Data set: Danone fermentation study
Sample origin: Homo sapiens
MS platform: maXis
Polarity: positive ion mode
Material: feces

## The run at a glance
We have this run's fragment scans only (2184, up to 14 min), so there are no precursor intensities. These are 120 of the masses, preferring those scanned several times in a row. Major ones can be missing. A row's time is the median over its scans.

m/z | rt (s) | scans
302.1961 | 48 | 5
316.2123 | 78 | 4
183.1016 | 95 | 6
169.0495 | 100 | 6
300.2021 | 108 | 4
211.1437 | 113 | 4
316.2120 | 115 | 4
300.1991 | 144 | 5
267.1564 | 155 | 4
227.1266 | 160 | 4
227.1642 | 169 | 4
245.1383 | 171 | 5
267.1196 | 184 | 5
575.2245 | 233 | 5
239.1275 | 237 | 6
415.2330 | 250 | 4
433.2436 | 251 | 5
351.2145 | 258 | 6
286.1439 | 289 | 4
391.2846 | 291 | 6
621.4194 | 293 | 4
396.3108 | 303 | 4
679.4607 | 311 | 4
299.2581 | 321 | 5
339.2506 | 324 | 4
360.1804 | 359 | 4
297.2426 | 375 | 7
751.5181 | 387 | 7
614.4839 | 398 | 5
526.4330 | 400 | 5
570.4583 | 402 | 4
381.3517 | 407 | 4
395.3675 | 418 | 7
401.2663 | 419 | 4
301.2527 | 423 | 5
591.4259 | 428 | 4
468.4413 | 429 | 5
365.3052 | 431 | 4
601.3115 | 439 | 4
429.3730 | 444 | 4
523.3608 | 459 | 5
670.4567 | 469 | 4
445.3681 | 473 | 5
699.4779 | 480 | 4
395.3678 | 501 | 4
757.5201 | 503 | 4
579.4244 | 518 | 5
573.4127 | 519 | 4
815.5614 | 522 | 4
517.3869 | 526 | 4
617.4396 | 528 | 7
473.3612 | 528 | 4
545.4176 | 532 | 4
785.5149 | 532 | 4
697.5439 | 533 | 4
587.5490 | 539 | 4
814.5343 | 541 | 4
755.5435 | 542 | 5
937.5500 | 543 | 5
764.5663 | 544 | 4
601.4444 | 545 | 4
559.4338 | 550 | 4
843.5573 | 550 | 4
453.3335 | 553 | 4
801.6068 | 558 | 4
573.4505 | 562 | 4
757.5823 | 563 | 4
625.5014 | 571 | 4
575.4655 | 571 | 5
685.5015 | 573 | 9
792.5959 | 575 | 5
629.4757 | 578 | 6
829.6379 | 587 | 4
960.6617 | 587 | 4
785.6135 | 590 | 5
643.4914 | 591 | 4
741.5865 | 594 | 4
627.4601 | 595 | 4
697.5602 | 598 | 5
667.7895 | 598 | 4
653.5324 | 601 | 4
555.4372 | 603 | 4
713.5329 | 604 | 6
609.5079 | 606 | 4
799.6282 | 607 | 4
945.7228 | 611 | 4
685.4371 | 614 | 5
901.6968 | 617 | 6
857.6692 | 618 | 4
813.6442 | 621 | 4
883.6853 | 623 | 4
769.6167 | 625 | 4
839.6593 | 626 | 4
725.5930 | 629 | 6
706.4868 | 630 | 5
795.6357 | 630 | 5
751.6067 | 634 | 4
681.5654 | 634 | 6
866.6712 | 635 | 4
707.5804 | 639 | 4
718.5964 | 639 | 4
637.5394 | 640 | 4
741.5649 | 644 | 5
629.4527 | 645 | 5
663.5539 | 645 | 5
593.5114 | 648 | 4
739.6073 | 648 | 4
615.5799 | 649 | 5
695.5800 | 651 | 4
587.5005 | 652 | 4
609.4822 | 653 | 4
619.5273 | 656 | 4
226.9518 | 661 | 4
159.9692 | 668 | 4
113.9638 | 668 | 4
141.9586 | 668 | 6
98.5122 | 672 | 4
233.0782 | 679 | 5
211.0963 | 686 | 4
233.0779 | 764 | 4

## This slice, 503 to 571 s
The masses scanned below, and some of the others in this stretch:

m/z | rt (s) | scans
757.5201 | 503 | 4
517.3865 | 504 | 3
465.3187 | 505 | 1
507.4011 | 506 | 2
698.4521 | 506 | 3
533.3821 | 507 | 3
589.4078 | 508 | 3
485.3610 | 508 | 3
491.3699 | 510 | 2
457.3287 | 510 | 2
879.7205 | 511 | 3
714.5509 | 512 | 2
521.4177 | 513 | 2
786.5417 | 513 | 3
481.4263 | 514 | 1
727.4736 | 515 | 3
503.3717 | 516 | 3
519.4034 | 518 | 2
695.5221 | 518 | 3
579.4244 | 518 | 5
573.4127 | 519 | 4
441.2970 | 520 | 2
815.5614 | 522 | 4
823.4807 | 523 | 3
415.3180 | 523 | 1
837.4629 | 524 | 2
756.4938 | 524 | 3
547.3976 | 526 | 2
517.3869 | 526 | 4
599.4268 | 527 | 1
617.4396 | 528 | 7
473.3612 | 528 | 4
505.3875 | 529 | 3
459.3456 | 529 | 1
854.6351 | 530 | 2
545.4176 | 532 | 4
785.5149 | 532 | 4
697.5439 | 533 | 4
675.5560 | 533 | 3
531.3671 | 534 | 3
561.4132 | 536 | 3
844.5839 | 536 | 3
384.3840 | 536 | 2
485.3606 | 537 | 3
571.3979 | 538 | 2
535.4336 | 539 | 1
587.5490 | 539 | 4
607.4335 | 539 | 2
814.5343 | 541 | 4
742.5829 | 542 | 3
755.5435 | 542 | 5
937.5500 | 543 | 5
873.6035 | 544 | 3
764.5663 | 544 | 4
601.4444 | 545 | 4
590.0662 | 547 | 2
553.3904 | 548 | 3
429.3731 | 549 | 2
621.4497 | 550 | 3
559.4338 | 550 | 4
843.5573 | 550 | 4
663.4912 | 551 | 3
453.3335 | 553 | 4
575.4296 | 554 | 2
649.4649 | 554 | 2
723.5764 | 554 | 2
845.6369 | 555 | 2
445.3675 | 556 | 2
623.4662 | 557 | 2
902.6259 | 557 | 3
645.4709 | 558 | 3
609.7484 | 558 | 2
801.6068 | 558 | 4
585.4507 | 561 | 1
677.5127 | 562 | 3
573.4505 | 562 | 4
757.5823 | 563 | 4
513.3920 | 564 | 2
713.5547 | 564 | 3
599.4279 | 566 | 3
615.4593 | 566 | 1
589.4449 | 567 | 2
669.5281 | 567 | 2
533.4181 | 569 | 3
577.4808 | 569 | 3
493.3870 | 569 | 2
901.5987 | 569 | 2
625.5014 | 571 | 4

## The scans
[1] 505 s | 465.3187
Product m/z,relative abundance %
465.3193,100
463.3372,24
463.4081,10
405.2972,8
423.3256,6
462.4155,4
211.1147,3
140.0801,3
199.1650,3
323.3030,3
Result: Neutral losses: C2H4O2 to 405.2972.

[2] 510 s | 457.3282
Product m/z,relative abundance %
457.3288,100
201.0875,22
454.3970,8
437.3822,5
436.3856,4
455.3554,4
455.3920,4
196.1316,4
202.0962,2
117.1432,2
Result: Unassigned.

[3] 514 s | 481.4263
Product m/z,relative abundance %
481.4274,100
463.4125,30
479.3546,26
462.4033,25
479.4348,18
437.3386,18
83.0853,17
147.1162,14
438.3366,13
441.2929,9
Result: Fragments with one fitting formula: 83.0853 C6H11+.

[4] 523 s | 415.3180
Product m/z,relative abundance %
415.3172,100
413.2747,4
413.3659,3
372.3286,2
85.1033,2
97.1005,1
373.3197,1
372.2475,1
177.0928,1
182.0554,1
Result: Unknown.

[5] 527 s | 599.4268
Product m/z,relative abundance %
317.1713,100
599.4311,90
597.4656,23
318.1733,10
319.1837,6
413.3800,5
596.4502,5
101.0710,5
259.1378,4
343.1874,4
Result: Best ion formula, uncertain: C35H60NaO6+. This scan alone may not settle the call.

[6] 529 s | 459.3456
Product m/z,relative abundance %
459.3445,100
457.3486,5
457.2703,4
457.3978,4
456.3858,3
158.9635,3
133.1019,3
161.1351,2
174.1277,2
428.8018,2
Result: Fragments with one fitting formula: 174.1277 C12H16N+, 133.1019 C10H13+.

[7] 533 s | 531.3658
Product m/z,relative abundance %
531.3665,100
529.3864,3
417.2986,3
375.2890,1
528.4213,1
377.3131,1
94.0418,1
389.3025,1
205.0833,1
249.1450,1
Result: Best ion formula, uncertain: C30H52NaO6+.
Annotated peaks:
m/z 94.0418 C6H6O+•
m/z 205.0833 C10H14NaO3+
m/z 375.2890 C24H39O3+
m/z 389.3025 C23H42NaO3+
m/z 417.2986 C24H42NaO4+
m/z 531.3665 C30H52NaO6+ precursor

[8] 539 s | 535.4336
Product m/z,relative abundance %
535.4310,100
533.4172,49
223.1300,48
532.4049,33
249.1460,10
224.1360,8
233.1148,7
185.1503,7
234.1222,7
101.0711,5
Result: Fragments with one fitting formula: 101.0711 C4H9N2O+.

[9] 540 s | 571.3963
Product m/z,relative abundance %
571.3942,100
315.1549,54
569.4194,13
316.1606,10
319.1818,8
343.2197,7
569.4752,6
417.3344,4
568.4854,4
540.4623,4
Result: Best ion formula, uncertain: C33H56NaO6+.

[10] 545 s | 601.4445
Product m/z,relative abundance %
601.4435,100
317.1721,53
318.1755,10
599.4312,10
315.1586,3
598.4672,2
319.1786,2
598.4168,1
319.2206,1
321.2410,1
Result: Best ion formula, uncertain: C37H61O6+. This scan alone may not settle the call.

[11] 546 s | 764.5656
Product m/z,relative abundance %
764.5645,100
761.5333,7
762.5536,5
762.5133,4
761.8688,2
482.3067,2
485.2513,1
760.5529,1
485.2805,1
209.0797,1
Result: Best ion formula, uncertain: C42H79NNaO9+. Another ion of the same compound would help confirm this.

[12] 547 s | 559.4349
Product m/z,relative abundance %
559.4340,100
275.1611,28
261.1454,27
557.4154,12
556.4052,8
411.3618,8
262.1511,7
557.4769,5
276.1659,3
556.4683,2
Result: Best ion formula, uncertain: C33H60NaO5+. This scan alone may not settle the call.
Annotated peaks:
m/z 261.1454 C14H22NaO3+
m/z 275.1611 C15H24NaO3+
m/z 559.4340 C33H60NaO5+ precursor

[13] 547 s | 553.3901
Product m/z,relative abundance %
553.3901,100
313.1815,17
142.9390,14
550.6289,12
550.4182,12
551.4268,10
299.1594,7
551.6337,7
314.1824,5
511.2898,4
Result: No annotation.

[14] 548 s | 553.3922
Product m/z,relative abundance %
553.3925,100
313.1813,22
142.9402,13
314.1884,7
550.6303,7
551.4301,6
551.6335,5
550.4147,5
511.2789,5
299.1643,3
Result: Tentatively CCCCCCCCCCCCOC(=O)CCSCCC(=O)OCCCCCCC(O)CCCCC or a related isomer (C30H58O5S, [M+Na]+). Another ion of the same compound would help confirm this.
Annotated peaks:
m/z 142.9402 C2NaO4S+
m/z 313.1813 C15H30NaO3S+
m/z 553.3925 C30H58NaO5S+ precursor

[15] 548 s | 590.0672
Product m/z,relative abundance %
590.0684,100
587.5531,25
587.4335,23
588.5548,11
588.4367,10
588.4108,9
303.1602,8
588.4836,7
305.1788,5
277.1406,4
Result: Reads as inorganic or metal-containing ion. This scan alone may not settle the call.

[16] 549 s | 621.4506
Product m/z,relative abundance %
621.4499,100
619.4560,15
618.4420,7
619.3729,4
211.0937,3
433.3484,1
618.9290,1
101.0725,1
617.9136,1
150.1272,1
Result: Best ion formula, uncertain: C38H62NaO5+. Another ion of the same compound would help confirm this.

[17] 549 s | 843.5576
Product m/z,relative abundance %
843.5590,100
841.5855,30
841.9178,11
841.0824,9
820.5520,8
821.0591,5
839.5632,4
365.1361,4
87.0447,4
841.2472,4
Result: Fragments with one fitting formula: 87.0447 C4H7O2+.

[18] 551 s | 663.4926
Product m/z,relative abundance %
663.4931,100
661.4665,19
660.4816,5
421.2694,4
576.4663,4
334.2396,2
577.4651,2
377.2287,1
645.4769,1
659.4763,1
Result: Best ion formula, uncertain: C36H68N2NaO7+. This scan alone may not settle the call.

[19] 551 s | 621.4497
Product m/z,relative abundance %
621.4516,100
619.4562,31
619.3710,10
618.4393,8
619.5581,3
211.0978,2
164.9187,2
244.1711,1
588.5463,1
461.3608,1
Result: Best ion formula, uncertain: C38H62NaO5+. Another ion of the same compound would help confirm this.

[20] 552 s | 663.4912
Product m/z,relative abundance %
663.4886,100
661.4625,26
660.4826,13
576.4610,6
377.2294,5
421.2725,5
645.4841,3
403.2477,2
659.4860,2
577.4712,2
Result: Best ion formula, uncertain: C36H68N2NaO7+. This scan alone may not settle the call.

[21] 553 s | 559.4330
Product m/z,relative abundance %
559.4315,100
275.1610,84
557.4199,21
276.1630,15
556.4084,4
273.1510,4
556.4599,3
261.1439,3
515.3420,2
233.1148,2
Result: Best ion formula, uncertain: C33H60NaO5+.
Annotated peaks:
m/z 275.1610 C15H24NaO3+
m/z 559.4315 C33H60NaO5+ precursor

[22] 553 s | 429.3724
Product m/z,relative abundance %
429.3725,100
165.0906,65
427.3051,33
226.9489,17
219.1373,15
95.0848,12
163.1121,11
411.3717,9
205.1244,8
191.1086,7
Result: The ion is C29H49O2+.
Annotated peaks:
m/z 95.0848 C7H11+
m/z 163.1121 C11H15O+
m/z 165.0906 C10H13O2+
m/z 219.1373 C14H19O2+
m/z 429.3725 C29H49O2+ precursor

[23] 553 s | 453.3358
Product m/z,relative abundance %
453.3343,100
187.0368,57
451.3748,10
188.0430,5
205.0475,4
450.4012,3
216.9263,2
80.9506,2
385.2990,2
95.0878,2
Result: Best ion formula, uncertain: C30H45O3+. This scan alone may not settle the call.

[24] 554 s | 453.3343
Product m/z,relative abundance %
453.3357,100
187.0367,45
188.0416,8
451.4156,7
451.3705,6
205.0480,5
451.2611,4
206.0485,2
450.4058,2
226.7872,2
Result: Best ion formula, uncertain: C30H45O3+. This scan alone may not settle the call.

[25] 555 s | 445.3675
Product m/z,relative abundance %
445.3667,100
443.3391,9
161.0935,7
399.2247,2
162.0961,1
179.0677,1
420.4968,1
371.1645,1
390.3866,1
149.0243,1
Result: Best ion formula, uncertain: C29H49O3+.

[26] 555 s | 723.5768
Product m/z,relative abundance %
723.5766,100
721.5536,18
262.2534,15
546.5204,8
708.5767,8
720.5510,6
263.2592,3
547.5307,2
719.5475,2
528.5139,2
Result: Unknown.

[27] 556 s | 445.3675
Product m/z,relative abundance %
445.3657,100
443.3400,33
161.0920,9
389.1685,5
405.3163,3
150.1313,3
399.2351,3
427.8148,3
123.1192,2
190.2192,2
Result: Best ion formula, uncertain: C29H49O3+. This scan alone may not settle the call.

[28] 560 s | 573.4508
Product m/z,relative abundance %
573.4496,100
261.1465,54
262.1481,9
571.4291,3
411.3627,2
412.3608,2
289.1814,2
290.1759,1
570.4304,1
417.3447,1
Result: Best ion formula, uncertain: C36H61O5+. This scan alone may not settle the call.

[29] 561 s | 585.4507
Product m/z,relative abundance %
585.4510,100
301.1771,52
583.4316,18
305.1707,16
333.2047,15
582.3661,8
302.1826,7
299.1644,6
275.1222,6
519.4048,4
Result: Best ion formula, uncertain: C37H61O5+.

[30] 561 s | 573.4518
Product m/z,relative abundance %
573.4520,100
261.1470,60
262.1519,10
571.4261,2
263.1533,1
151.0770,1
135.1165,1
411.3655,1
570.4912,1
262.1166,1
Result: Best ion formula, uncertain: C36H61O5+. This scan alone may not settle the call.

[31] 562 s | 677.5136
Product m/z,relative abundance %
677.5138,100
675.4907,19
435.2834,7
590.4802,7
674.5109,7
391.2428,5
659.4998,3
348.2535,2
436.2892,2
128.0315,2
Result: Best ion formula, uncertain: C42H70NaO5+. Another ion of the same compound would help confirm this.

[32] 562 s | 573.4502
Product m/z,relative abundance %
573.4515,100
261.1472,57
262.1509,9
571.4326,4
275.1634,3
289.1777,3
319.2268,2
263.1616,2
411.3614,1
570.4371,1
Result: Best ion formula, uncertain: C36H61O5+. This scan alone may not settle the call.

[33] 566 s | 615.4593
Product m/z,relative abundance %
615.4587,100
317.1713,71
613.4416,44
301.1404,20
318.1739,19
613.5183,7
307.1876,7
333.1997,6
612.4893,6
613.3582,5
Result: Best ion formula, uncertain: C36H64NaO6+.

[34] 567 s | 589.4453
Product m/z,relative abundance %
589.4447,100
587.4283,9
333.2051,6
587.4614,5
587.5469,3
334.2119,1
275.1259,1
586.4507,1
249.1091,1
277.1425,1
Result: Best ion formula, uncertain: C36H61O6+.

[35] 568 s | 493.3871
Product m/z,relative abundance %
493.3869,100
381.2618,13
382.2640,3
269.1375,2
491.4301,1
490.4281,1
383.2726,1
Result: C28H54NaO5+; most likely C28H54O5 as [M+Na]+. No structure assigned.
Annotated peaks:
m/z 381.2618 C20H38NaO5+
m/z 493.3869 C28H54NaO5+ precursor
Possible structures for C28H54O5 [M+Na]+ (probability):
2-ethylhexyl 6-[6-(2-ethylhexoxy)-6-oxohexoxy]hexanoate, CCCCC(CC)COC(=O)CCCCCOCCCCCC(=O)OCC(CC)CCCC 0.21
CCCCC(CC)COC(=O)CC(OCC(CC)CCCC)C(=O)OCC(CC)CCCC (in silico) 0.03
not listed 0.76

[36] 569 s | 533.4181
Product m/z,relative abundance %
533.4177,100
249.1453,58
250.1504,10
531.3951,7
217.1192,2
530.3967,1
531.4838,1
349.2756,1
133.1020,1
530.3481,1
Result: Best ion formula, uncertain: C31H58NaO5+.

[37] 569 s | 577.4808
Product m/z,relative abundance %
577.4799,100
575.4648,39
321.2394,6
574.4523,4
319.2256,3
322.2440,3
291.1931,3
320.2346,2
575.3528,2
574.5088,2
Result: The ion is C34H66NaO5+. Another ion of the same compound would help confirm this.

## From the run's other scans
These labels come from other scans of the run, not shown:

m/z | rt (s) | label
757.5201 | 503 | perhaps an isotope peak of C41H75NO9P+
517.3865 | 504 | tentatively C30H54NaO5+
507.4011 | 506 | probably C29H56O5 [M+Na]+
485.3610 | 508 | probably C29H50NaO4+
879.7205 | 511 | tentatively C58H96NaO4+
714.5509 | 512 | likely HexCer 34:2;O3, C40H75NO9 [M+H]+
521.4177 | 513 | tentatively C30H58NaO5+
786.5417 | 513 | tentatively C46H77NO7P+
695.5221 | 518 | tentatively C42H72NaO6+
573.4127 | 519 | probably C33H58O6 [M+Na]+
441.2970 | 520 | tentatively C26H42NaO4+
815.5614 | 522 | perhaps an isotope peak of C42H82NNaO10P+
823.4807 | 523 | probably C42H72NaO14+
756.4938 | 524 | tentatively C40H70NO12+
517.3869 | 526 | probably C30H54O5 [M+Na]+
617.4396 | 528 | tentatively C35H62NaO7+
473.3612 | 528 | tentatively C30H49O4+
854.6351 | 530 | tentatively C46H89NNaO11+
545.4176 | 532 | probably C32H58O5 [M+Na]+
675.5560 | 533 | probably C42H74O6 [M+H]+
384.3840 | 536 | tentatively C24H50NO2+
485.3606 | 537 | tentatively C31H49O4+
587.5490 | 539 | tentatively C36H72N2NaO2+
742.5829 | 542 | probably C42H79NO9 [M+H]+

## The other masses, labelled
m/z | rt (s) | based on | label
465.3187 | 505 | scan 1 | unassigned
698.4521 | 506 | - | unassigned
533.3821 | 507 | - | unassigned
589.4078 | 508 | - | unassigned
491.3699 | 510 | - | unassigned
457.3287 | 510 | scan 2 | unassigned
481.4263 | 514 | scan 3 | unassigned
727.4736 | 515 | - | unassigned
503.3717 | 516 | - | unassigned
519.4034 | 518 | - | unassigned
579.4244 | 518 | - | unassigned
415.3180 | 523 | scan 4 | unassigned
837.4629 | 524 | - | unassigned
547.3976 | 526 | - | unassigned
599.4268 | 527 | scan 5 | tentatively C35H60NaO6+
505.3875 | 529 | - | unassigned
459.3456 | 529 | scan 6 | unassigned
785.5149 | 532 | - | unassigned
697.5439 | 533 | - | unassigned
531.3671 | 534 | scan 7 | tentatively C30H52NaO6+
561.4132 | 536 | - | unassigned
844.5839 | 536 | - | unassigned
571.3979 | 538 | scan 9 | tentatively C33H56NaO6+
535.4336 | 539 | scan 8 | unassigned
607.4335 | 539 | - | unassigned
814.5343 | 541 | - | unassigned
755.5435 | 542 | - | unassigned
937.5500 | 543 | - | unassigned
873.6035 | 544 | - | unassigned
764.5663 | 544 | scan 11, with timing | probably [M+Na]+ of the molecule that gives 742.5829 (C42H79NO9)
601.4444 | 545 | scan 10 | tentatively C37H61O6+
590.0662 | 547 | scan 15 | probably an inorganic or metal-containing ion
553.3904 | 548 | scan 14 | tentatively CCCCCCCCCCCCOC(=O)CCSCCC(=O)OCCCCCCC(O)CCCCC or an isomer, C30H58O5S [M+Na]+, usually a lab contaminant
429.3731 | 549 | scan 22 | C29H49O2+
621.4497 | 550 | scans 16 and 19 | tentatively C38H62NaO5+
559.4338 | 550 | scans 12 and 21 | tentatively C33H60NaO5+
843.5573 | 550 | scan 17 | unassigned
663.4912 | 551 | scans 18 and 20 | tentatively C36H68N2NaO7+
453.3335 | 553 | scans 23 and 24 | tentatively C30H45O3+
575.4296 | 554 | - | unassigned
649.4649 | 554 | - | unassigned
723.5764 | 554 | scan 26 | unassigned
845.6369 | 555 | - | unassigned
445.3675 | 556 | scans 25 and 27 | tentatively C29H49O3+
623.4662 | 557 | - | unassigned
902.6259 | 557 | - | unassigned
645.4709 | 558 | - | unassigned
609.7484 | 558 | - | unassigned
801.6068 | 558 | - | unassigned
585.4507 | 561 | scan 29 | tentatively C37H61O5+
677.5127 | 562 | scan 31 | tentatively C42H70NaO5+
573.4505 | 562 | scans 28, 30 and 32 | tentatively C36H61O5+
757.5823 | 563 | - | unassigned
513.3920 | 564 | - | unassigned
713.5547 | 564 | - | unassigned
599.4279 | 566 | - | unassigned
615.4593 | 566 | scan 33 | tentatively C36H64NaO6+
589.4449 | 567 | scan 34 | tentatively C36H61O6+
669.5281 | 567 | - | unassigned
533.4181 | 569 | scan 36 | tentatively C31H58NaO5+
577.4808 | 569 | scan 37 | probably C34H66NaO5+
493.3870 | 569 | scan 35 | probably C28H54O5 [M+Na]+
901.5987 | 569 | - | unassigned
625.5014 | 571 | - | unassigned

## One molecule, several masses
- At 542 s, 2 masses probably come from one molecule, C42H79NO9: 742.5829 [M+H]+ and 764.5663 [M+Na]+.